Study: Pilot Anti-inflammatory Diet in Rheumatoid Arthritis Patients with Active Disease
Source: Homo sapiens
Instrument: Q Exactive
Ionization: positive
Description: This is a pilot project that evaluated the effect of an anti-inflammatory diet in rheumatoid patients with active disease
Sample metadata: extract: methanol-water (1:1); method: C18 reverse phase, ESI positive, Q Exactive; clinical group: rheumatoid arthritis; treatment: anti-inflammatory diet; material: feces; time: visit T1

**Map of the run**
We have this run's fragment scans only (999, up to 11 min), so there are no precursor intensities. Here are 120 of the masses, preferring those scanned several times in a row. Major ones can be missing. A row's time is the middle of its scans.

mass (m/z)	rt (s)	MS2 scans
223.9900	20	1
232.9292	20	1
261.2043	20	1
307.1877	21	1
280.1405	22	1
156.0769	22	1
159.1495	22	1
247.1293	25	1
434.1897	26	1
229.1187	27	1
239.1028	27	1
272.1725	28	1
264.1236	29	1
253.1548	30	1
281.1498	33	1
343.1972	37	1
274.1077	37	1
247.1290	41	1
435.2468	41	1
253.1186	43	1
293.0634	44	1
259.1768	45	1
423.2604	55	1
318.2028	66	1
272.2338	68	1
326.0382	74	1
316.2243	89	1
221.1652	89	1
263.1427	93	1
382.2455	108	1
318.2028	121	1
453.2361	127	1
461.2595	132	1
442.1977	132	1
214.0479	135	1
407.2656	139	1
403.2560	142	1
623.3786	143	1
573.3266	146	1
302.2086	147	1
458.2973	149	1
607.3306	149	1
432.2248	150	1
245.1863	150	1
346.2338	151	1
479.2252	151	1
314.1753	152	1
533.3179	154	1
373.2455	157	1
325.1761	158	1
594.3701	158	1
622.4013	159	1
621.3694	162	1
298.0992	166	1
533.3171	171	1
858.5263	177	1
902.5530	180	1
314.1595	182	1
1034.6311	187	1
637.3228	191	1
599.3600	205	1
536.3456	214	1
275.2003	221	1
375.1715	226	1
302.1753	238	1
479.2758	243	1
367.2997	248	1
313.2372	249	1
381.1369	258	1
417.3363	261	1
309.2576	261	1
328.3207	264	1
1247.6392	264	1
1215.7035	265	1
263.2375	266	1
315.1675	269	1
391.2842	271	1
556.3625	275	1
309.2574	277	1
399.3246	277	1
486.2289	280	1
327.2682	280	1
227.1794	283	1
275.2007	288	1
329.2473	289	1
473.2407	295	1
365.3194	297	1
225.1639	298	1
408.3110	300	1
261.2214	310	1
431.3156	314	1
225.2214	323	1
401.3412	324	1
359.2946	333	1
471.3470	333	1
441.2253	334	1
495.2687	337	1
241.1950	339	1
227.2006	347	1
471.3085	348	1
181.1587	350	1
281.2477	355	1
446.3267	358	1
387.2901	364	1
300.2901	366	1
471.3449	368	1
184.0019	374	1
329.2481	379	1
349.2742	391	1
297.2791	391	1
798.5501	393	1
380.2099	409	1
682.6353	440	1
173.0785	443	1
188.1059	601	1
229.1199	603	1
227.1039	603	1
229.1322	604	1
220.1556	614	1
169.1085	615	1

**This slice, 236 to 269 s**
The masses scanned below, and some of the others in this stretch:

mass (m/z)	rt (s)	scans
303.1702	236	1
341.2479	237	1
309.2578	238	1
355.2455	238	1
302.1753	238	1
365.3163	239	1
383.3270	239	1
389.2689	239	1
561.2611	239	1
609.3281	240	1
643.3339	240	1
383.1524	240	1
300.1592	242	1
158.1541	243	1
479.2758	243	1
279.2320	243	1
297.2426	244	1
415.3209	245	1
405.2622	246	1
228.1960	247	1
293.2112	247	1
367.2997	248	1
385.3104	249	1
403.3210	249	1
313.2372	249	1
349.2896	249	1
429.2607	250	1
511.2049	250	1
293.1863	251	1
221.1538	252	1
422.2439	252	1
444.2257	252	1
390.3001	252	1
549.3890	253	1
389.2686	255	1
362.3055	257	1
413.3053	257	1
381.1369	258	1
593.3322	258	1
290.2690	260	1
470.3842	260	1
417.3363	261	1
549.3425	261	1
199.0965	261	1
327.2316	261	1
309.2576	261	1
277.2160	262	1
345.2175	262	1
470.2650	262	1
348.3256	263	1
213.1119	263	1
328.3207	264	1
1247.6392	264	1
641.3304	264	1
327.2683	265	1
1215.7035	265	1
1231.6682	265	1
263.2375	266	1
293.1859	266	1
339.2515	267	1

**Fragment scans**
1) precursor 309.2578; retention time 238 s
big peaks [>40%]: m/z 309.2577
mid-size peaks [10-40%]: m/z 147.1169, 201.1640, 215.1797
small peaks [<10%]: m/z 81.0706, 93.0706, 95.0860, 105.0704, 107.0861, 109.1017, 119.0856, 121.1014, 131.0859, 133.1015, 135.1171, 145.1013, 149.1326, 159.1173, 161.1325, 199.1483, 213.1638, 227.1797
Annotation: Best ion formula, uncertain: C23H33+. May be an in-source fragment. Confidence 0.63.
Assigned peaks: 309.2577 = C23H33+ (precursor) | 227.1797 = C17H23+ loss of C6H10 | 215.1797 = C16H23+ loss of C7H10 | 213.1638 = C16H21+ loss of C7H12 | 201.1640 = C15H21+ loss of C8H12 | 199.1483 = C15H19+ loss of C8H14 | 161.1325 = C12H17+ loss of C11H16 | 159.1173 = C12H15+ loss of C11H18 | 149.1326 = C11H17+ loss of C12H16 | 147.1169 = C11H15+ loss of C12H18 | 145.1013 = C11H13+ loss of C12H20 | 135.1171 = C10H15+ loss of C13H18 | 133.1015 = C10H13+ loss of C13H20 | 131.0859 = C10H11+ loss of C13H22 | 121.1014 = C9H13+ loss of C14H20 | 119.0856 = C9H11+ loss of C14H22 | 109.1017 = C8H13+ | 107.0861 = C8H11+ | 105.0704 = C8H9+ | 95.0860 = C7H11+ | 93.0706 = C7H9+ | 81.0706 = C6H9+

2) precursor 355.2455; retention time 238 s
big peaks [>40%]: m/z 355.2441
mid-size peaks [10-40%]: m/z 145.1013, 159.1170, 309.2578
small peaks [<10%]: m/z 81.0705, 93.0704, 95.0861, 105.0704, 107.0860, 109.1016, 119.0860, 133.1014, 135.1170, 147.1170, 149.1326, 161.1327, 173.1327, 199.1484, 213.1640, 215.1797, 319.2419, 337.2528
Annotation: Low-mass fragments fit 173.1327 C13H17+, 161.1327 C12H17+, 159.1170 C12H15+, 149.1326 C11H17+, 147.1170 C11H15+, 145.1013 C11H13+, 135.1170 C10H15+, 133.1014 C10H13+, 119.0860 C9H11+, 109.1016 C8H13+, 107.0860 C8H11+, 105.0704 C8H9+, 95.0861 C7H11+, 93.0704 C7H9+, 81.0705 C6H9+. Tentative formulas, best first: C24H35S+ 0.39. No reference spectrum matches.

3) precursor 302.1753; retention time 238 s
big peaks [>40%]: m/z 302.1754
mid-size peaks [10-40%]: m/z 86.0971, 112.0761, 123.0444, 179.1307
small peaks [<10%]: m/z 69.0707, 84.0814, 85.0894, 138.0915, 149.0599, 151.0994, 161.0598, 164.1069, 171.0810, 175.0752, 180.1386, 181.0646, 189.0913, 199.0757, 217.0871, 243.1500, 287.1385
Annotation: Likely formula C18H23NO3 ([M+H]+, ion C18H24NO3+). Confidence 0.95.
Assigned peaks: 302.1754 = C18H24NO3+ (precursor) | 217.0871 = C13H13O3+ loss of C5H11N | 199.0757 = C13H11O2+ loss of C5H13NO | 189.0913 = C12H13O2+ loss of C6H11NO | 180.1386 = C11H18NO+ loss of C7H6O2 | 179.1307 = C11H17NO+• | 175.0752 = C11H11O2+ loss of C7H13NO | 171.0810 = C12H11O+ loss of C6H13NO2 | 164.1069 = C10H14NO+ loss of C8H10O2 | 161.0598 = C10H9O2+ loss of C8H15NO | 149.0599 = C9H9O2+ loss of C9H15NO | 138.0915 = C8H12NO+ loss of C10H12O2 | 123.0444 = C7H7O2+ loss of C11H17NO | 112.0761 = C6H10NO+ loss of C12H14O2 | 86.0971 = C5H12N+ | 84.0814 = C5H10N+ | 69.0707 = C5H9+
Possible structures for C18H23NO3 [M+H]+ (probability): O=C(C=CC=CCCc1ccc(O)c(O)c1)N1CCCCC1 (in silico): 0.19 | none of these: 0.81

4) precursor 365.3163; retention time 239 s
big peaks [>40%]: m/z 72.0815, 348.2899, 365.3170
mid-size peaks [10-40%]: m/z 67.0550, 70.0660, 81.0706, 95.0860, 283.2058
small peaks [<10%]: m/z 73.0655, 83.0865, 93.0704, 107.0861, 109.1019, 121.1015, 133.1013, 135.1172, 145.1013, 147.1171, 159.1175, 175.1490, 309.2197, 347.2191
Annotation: Composition C22H41N2O2+; not identified further. Confidence 0.99.
Assigned peaks: 365.3170 = C22H41N2O2+ (precursor) | 348.2899 = C22H38NO2+ loss of NH3 | 175.1490 = C13H19+ loss of C9H22N2O2 | 159.1175 = C12H15+ | 147.1171 = C11H15+ | 145.1013 = C11H13+ | 135.1172 = C10H15+ | 133.1013 = C10H13+ | 121.1015 = C9H13+ | 109.1019 = C8H13+ | 107.0861 = C8H11+ | 95.0860 = C7H11+ | 93.0704 = C7H9+ | 83.0865 = C6H11+ | 81.0706 = C6H9+ | 73.0655 = C4H9O+ | 72.0815 = C4H10N+ | 70.0660 = C4H8N+ | 67.0550 = C5H7+

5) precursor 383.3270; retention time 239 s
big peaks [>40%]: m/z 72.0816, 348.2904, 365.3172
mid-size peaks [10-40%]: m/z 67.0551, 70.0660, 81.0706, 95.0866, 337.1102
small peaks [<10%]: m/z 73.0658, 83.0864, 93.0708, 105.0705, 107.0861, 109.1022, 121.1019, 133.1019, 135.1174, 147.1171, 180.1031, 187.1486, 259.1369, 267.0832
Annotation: Likely formula C22H42N2O3 ([M+H]+, ion C22H43N2O3+). Confidence 0.96.
Assigned peaks: 365.3172 = C22H41N2O2+ loss of H2O | 348.2904 = C22H38NO2+ loss of H2O + NH3 | 187.1486 = C14H19+ | 147.1171 = C11H15+ | 135.1174 = C10H15+ | 133.1019 = C10H13+ | 121.1019 = C9H13+ | 109.1022 = C8H13+ | 107.0861 = C8H11+ | 105.0705 = C8H9+ | 95.0866 = C7H11+ | 93.0708 = C7H9+ | 83.0864 = C6H11+ | 81.0706 = C6H9+ | 72.0816 = C4H10N+ | 70.0660 = C4H8N+ | 67.0551 = C5H7+

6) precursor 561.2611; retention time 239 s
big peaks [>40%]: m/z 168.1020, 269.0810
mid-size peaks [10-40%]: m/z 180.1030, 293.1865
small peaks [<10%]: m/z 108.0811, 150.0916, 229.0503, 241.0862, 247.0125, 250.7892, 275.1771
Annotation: Low-mass fragments fit 150.0916 C9H12NO+, 108.0811 C7H10N+. Tentative formulas, best first: C32H37N2O7+ 0.08. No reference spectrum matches.

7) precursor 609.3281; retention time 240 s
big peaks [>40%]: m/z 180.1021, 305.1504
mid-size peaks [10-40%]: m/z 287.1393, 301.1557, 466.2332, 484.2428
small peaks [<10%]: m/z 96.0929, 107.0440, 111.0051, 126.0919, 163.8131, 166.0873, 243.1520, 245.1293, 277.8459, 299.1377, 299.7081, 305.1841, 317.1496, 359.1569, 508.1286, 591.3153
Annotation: Best ion formula, uncertain: C33H45N4O7+. Confidence 0.79. Class: Tetrapyrroles and derivatives.
Assigned peaks: 359.1569 = C14H23N4O7+ | 305.1504 = C16H21N2O4+ | 301.1557 = C17H21N2O3+ | 287.1393 = C16H19N2O3+ | 245.1293 = C14H17N2O2+ | 180.1021 = C10H14NO2+ | 126.0919 = C7H12NO+
Possible structures for C33H44N4O7 [M+H]+ (probability): CCC1=C(C)C(Cc2[nH]c(Cc3[nH]c(CC4NC(=O)C(C)=C4CCO)c(C)c3CCC(=O)O)c(CCC(=O)O)c2C)NC1=O: 0.13 | none of these: 0.87

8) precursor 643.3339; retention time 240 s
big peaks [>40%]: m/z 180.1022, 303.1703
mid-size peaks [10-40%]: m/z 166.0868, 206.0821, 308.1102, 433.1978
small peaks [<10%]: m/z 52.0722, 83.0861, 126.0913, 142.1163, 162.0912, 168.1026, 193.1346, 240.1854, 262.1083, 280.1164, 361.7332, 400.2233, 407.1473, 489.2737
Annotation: Likely formula C33H46N4O9 ([M+H]+, ion C33H47N4O9+). This scan alone may not settle the call. Confidence 0.75.
Assigned peaks: 433.1978 = C22H29N2O7+ | 407.1473 = C19H23N2O8+ | 400.2233 = C22H30N3O4+ | 308.1102 = C10H18N3O8+ | 303.1703 = C17H23N2O3+ | 262.1083 = C14H16NO4+ | 206.0821 = C11H12NO3+ | 193.1346 = C11H17N2O+ | 180.1022 = C10H14NO2+ | 168.1026 = C9H14NO2+ | 166.0868 = C9H12NO2+ | 162.0912 = C10H12NO+ | 126.0913 = C7H12NO+ | 83.0861 = C6H11+

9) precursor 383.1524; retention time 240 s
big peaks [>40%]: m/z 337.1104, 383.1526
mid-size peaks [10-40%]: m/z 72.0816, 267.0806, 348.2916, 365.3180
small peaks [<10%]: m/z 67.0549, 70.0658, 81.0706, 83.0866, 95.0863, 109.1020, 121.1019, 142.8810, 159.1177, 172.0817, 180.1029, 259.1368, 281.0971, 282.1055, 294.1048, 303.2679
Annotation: Likely formula C22H23ClN2O2 ([M+H]+, ion C22H24ClN2O2+). Confidence 0.95.
Assigned peaks: 383.1526 = C22H24ClN2O2+ (precursor) | 337.1104 = C20H18ClN2O+ loss of C2H6O | 294.1048 = C19H17ClN+ loss of C3H7NO2 | 282.1055 = C18H17ClN+ loss of C4H7NO2 | 259.1368 = C19H17N+• | 180.1029 = C10H14NO2+ | 159.1177 = C12H15+ | 121.1019 = C9H13+ | 109.1020 = C8H13+ | 95.0863 = C7H11+ | 83.0866 = C6H11+ | 81.0706 = C6H9+ | 72.0816 = C4H10N+ | 70.0658 = C4H8N+ | 67.0549 = C5H7+

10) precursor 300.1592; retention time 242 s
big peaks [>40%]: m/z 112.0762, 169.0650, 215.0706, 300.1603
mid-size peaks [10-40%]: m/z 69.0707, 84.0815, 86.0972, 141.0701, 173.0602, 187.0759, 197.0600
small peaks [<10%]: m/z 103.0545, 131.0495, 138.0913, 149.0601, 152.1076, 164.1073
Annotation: [M+H]+ of C18H21NO3; best candidate, uncertain: O=C(C=CC=CC=Cc1ccc(O)c(O)c1)N1CCCCC1. Confidence 0.56.
Assigned peaks: 300.1603 = C18H22NO3+ (precursor) | 215.0706 = C13H11O3+ loss of C5H11N | 197.0600 = C13H9O2+ loss of C5H13NO | 187.0759 = C12H11O2+ loss of C6H11NO | 173.0602 = C11H9O2+ loss of C7H13NO | 169.0650 = C12H9O+ loss of C6H13NO2 | 164.1073 = C10H14NO+ loss of C8H8O2 | 149.0601 = C9H9O2+ loss of C9H13NO | 141.0701 = C11H9+ loss of C7H13NO3 | 131.0495 = C9H7O+ loss of C9H15NO2 | 112.0762 = C6H10NO+ loss of C12H12O2 | 86.0972 = C5H12N+ | 84.0815 = C5H10N+ | 69.0707 = C5H9+
Possible structures for C18H21NO3 [M+H]+ (probability): O=C(C=CC=CC=Cc1ccc(O)c(O)c1)N1CCCCC1: 0.56 | none of these: 0.44

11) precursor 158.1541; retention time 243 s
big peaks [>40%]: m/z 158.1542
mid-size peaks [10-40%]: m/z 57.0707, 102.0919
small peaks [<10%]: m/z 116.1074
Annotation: Likely formula C9H19NO ([M+H]+, ion C9H20NO+). Confidence 0.98.
Assigned peaks: 158.1542 = C9H20NO+ (precursor) | 102.0919 = C5H12NO+ loss of C4H8 | 57.0707 = C4H9+ loss of C5H11NO

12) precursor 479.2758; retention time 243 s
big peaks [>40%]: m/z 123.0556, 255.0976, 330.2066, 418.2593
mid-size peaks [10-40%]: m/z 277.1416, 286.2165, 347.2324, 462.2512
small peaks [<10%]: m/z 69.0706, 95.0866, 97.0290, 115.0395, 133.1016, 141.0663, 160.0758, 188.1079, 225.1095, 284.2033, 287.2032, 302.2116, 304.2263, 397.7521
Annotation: Best ion formula, uncertain: C25H39N2O7+. Confidence 0.71.
Assigned peaks: 462.2512 = C25H36NO7+ loss of NH3 | 418.2593 = C24H36NO5+ loss of CH3NO2 | 330.2066 = C20H28NO3+ loss of C5H11NO4 | 302.2116 = C19H28NO2+ loss of C6H11NO5 | 286.2165 = C19H28NO+ loss of C6H11NO6 | 255.0976 = C11H15N2O5+ | 225.1095 = C7H17N2O6+ | 188.1079 = C12H14NO+ | 160.0758 = C10H10NO+ | 141.0663 = C6H9N2O2+ | 133.1016 = C10H13+ | 123.0556 = C6H7N2O+ | 115.0395 = C5H7O3+ | 97.0290 = C5H5O2+ | 95.0866 = C7H11+ | 69.0706 = C5H9+

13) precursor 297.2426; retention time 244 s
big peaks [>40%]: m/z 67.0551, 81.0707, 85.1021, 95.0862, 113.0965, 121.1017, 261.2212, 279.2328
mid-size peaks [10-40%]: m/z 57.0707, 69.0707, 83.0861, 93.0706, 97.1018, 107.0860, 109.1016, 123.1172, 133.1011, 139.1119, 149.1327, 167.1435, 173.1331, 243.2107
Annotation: Composition C18H33O3+; not identified further. Confidence 1.00.
Assigned peaks: 279.2328 = C18H31O2+ loss of H2O | 261.2212 = C18H29O+ loss of 2 H2O | 243.2107 = C18H27+ loss of 3 H2O | 167.1435 = C11H19O+ loss of C7H14O2 | 149.1327 = C11H17+ loss of C7H16O3 | 139.1119 = C9H15O+ loss of C9H18O2 | 133.1011 = C10H13+ | 123.1172 = C9H15+ loss of C9H18O3 | 121.1017 = C9H13+ loss of C9H20O3 | 113.0965 = C7H13O+ loss of C11H20O2 | 109.1016 = C8H13+ loss of C10H20O3 | 107.0860 = C8H11+ loss of C10H22O3 | 97.1018 = C7H13+ | 95.0862 = C7H11+ | 93.0706 = C7H9+ | 85.1021 = C6H13+ | 83.0861 = C6H11+ | 81.0707 = C6H9+ | 69.0707 = C5H9+ | 67.0551 = C5H7+ | 57.0707 = C4H9+

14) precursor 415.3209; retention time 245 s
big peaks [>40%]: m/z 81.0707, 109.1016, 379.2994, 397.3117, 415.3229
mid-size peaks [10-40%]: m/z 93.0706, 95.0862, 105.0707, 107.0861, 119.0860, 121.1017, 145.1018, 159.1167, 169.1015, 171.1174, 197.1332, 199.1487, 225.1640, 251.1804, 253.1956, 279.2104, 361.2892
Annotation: Losses from the precursor: H2O to 397.3117, 2 H2O to 379.2994, 3 H2O to 361.2892. Low-mass fragments fit 171.1174 C13H15+, 169.1015 C13H13+, 159.1167 C12H15+, 145.1018 C11H13+, 121.1017 C9H13+, 119.0860 C9H11+, 109.1016 C8H13+, 107.0861 C8H11+, 105.0707 C8H9+, 95.0862 C7H11+, 93.0706 C7H9+, 81.0707 C6H9+. No formula scored well. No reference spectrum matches.

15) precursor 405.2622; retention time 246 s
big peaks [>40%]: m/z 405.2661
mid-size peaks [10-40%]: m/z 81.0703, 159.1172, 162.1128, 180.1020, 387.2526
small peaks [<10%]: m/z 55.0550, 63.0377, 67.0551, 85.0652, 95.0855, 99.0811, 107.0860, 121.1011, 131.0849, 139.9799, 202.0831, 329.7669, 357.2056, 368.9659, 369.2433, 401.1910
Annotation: Losses from the precursor: H2O to 387.2526. Low-mass fragments fit 162.1128 C7H16NO3+, 159.1172 C12H15+, 121.1011 C9H13+, 107.0860 C8H11+, 99.0811 C6H11O+, 95.0855 C7H11+, 85.0652 C5H9O+, 81.0703 C6H9+, 67.0551 C5H7+, 55.0550 C4H7+. No formula scored well. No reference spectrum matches.

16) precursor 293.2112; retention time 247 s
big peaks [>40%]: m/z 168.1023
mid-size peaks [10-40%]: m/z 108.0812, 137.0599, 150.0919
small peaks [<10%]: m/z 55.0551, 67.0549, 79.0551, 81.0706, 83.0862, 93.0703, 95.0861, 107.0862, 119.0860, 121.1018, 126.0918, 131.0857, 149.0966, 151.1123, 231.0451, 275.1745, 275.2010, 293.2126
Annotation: Composition C18H29O3+; not identified further. Some main peaks are unassigned, so the spectrum may be mixed.

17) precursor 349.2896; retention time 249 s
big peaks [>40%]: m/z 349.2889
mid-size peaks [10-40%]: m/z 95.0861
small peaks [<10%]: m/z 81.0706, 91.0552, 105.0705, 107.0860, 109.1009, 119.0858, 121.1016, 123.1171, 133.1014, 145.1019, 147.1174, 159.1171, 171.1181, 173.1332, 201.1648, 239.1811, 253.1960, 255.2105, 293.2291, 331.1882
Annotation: Best ion formula, uncertain: C26H37+. This scan alone may not settle the call. Confidence 0.75.
Assigned peaks: 349.2889 = C26H37+ (precursor) | 255.2105 = C19H27+ loss of C7H10 | 253.1960 = C19H25+ loss of C7H12 | 239.1811 = C18H23+ loss of C8H14 | 201.1648 = C15H21+ loss of C11H16 | 173.1332 = C13H17+ loss of C13H20 | 171.1181 = C13H15+ loss of C13H22 | 159.1171 = C12H15+ loss of C14H22 | 147.1174 = C11H15+ | 145.1019 = C11H13+ | 133.1014 = C10H13+ | 123.1171 = C9H15+ | 121.1016 = C9H13+ | 119.0858 = C9H11+ | 109.1009 = C8H13+ | 107.0860 = C8H11+ | 105.0705 = C8H9+ | 95.0861 = C7H11+ | 91.0552 = C7H7+ | 81.0706 = C6H9+

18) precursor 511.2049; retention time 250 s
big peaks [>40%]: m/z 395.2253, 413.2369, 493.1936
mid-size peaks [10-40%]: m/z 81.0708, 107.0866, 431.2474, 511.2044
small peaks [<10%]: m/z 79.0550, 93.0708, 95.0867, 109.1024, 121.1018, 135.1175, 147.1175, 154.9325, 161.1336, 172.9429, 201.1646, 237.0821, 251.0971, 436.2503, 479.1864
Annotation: Low-mass fragments fit 161.1336 C12H17+, 147.1175 C11H15+, 135.1175 C10H15+, 121.1018 C9H13+. Tentative formulas, best first: C23H35N4O5S2+ 0.16. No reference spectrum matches.

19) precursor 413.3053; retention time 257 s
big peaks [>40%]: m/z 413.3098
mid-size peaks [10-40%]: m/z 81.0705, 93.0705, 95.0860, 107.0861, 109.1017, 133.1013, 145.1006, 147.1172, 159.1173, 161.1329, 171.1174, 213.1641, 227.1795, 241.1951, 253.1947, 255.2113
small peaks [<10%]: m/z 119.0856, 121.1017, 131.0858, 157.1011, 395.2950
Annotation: Losses from the precursor: H2O to 395.2950. Low-mass fragments fit 171.1174 C13H15+, 161.1329 C12H17+, 159.1173 C12H15+, 157.1011 C12H13+, 147.1172 C11H15+, 133.1013 C10H13+, 131.0858 C10H11+, 121.1017 C9H13+, 119.0856 C9H11+, 109.1017 C8H13+, 107.0861 C8H11+, 95.0860 C7H11+, 93.0705 C7H9+, 81.0705 C6H9+. No formula scored well. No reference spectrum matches.

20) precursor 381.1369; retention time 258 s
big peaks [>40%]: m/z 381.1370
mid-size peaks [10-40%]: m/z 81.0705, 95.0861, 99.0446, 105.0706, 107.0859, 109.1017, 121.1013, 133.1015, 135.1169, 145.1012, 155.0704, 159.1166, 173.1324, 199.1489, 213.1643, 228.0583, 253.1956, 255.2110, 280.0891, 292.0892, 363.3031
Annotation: Low-mass fragments fit 173.1324 C13H17+, 155.0704 C8H11O3+, 145.1012 C11H13+, 135.1169 C10H15+, 133.1015 C10H13+, 121.1013 C9H13+, 109.1017 C8H13+, 107.0859 C8H11+, 105.0706 C8H9+, 99.0446 C5H7O2+, 95.0861 C7H11+, 81.0705 C6H9+. No formula scored well. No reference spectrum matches.

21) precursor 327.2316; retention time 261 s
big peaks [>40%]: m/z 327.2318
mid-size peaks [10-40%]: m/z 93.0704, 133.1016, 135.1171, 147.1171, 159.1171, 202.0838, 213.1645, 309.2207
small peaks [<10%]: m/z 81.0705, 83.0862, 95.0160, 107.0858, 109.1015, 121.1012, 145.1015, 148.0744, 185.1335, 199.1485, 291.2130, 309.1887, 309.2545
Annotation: Best ion formula, uncertain: C22H31O2+. Confidence 0.80.
Assigned peaks: 327.2318 = C22H31O2+ (precursor) | 213.1645 = C16H21+ loss of C6H10O2 | 199.1485 = C15H19+ loss of C7H12O2 | 185.1335 = C14H17+ loss of C8H14O2 | 159.1171 = C12H15+ loss of C10H16O2 | 147.1171 = C11H15+ loss of C11H16O2 | 145.1015 = C11H13+ loss of C11H18O2 | 135.1171 = C10H15+ loss of C12H16O2 | 133.1016 = C10H13+ loss of C12H18O2 | 121.1012 = C9H13+ | 109.1015 = C8H13+ | 107.0858 = C8H11+ | 93.0704 = C7H9+ | 83.0862 = C6H11+ | 81.0705 = C6H9+
Possible structures for C22H30O2 [M+H]+ (probability): 3b-Hydroxydesogestrel, C#CC1(O)CCC2C3CCC4=CC(O)CCC4C3C(=C)CC21CC: 0.16 | none of these: 0.84

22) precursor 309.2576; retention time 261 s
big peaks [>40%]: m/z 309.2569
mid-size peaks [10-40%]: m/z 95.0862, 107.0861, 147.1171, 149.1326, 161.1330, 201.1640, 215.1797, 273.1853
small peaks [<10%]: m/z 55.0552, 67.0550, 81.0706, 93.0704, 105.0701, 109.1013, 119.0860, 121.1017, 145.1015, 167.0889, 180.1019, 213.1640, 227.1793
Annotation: Best ion formula, uncertain: C23H33+. Confidence 0.78.
Assigned peaks: 309.2569 = C23H33+ (precursor) | 227.1793 = C17H23+ loss of C6H10 | 215.1797 = C16H23+ loss of C7H10 | 213.1640 = C16H21+ loss of C7H12 | 201.1640 = C15H21+ loss of C8H12 | 161.1330 = C12H17+ loss of C11H16 | 149.1326 = C11H17+ loss of C12H16 | 147.1171 = C11H15+ loss of C12H18 | 145.1015 = C11H13+ loss of C12H20 | 121.1017 = C9H13+ loss of C14H20 | 119.0860 = C9H11+ loss of C14H22 | 109.1013 = C8H13+ | 107.0861 = C8H11+ | 105.0701 = C8H9+ | 95.0862 = C7H11+ | 93.0704 = C7H9+ | 81.0706 = C6H9+ | 67.0550 = C5H7+ | 55.0552 = C4H7+

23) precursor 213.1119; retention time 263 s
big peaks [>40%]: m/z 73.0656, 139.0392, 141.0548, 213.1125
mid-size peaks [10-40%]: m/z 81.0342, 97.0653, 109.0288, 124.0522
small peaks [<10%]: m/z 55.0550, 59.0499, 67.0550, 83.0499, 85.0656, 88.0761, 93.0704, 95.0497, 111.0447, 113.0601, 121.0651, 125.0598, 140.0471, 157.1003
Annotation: Likely formula C11H16O4 ([M+H]+, ion C11H17O4+). Confidence 0.84.
Assigned peaks: 213.1125 = C11H17O4+ (precursor) | 141.0548 = C7H9O3+ loss of C4H8O | 139.0392 = C7H7O3+ loss of C4H10O | 125.0598 = C7H9O2+ loss of C4H8O2 | 124.0522 = C7H8O2+• | 113.0601 = C6H9O2+ loss of C5H8O2 | 111.0447 = C6H7O2+ loss of C5H10O2 | 109.0288 = C6H5O2+ loss of C5H12O2 | 97.0653 = C6H9O+ loss of C5H8O3 | 95.0497 = C6H7O+ loss of C5H10O3 | 93.0704 = C7H9+ loss of C4H8O4 | 81.0342 = C5H5O+ loss of C6H12O3 | 73.0656 = C4H9O+ loss of C7H8O3 | 67.0550 = C5H7+ loss of C6H10O4

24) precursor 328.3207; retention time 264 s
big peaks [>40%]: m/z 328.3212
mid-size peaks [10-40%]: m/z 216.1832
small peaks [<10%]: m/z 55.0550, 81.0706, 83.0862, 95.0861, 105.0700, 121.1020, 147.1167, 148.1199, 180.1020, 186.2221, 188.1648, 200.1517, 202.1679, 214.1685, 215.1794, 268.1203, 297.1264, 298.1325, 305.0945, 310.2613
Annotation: Low-mass fragments fit 121.1020 C9H13+, 105.0700 C8H9+, 95.0861 C7H11+, 83.0862 C6H11+, 81.0706 C6H9+, 55.0550 C4H7+. No formula scored well. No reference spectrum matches.

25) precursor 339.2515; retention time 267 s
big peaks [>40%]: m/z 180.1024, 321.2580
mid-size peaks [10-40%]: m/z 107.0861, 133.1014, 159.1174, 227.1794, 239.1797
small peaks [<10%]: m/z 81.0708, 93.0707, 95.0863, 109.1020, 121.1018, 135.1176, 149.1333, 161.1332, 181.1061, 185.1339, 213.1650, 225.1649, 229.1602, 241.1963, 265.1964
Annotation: Low-mass fragments fit 135.1176 C10H15+, 133.1014 C10H13+, 121.1018 C9H13+, 109.1020 C8H13+, 107.0861 C8H11+, 95.0863 C7H11+, 93.0707 C7H9+. No formula scored well. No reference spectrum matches.

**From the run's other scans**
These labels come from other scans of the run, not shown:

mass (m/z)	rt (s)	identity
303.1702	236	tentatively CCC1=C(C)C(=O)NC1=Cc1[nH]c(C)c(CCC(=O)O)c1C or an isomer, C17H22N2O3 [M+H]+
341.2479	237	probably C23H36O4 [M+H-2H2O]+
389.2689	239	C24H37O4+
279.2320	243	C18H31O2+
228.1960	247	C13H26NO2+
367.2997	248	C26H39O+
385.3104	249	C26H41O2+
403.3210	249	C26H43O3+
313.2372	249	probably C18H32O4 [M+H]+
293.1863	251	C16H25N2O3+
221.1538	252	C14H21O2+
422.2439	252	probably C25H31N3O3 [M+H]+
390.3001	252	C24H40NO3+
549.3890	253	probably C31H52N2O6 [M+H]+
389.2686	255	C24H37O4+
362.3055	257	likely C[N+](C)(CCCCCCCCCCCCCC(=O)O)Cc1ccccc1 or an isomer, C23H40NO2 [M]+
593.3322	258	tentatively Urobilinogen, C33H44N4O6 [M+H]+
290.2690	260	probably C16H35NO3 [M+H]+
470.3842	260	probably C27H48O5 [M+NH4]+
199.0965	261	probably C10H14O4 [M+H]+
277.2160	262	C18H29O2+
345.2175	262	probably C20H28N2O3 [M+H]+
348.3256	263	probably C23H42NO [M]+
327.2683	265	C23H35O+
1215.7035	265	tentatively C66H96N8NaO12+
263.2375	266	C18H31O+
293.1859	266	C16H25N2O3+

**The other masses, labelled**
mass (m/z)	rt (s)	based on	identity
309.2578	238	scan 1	tentatively C23H33+
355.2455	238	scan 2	unknown
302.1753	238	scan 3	probably C18H23NO3 [M+H]+
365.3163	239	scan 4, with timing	probably [M+H-H2O]+ of the molecule that gives 383.3270 (C22H42N2O3)
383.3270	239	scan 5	probably C22H42N2O3 [M+H]+
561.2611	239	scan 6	unknown
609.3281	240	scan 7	tentatively C33H45N4O7+
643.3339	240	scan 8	probably C33H46N4O9 [M+H]+
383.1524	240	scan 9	probably C22H23ClN2O2 [M+H]+
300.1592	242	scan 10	tentatively O=C(C=CC=CC=Cc1ccc(O)c(O)c1)N1CCCCC1, C18H21NO3 [M+H]+
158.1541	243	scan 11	probably C9H19NO [M+H]+
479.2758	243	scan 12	tentatively C25H39N2O7+
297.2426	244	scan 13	C18H33O3+
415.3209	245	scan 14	unknown
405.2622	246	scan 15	unknown
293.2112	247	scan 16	probably C18H29O3+ (the spectrum may be mixed)
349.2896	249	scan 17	tentatively C26H37+
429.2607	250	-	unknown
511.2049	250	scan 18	unknown
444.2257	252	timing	probably [M+Na]+ of the molecule that gives 422.2439 (C25H31N3O3)
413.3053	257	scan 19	unknown
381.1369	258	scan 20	unknown
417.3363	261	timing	probably [M+H-2H2O]+ of the molecule that gives 470.3842 (C27H48O5)
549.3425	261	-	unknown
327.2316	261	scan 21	tentatively C22H31O2+
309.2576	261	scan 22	tentatively C23H33+
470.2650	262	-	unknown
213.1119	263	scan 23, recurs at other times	probably C11H16O4 [M+H]+ (perhaps background, or a peak's tail)
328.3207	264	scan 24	unknown
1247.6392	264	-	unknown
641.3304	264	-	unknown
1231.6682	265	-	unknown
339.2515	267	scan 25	unknown

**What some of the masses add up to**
- At 239 s, 2 masses probably come from one molecule, C22H42N2O3: 383.3270 [M+H]+ and 365.3163 [M+H-H2O]+.
- At 252 s, 2 masses probably come from one molecule, C25H31N3O3: 422.2439 [M+H]+ and 444.2257 [M+Na]+.
- At 260 s, 2 masses probably come from one molecule, C27H48O5: 470.3842 [M+NH4]+ and 417.3363 [M+H-2H2O]+.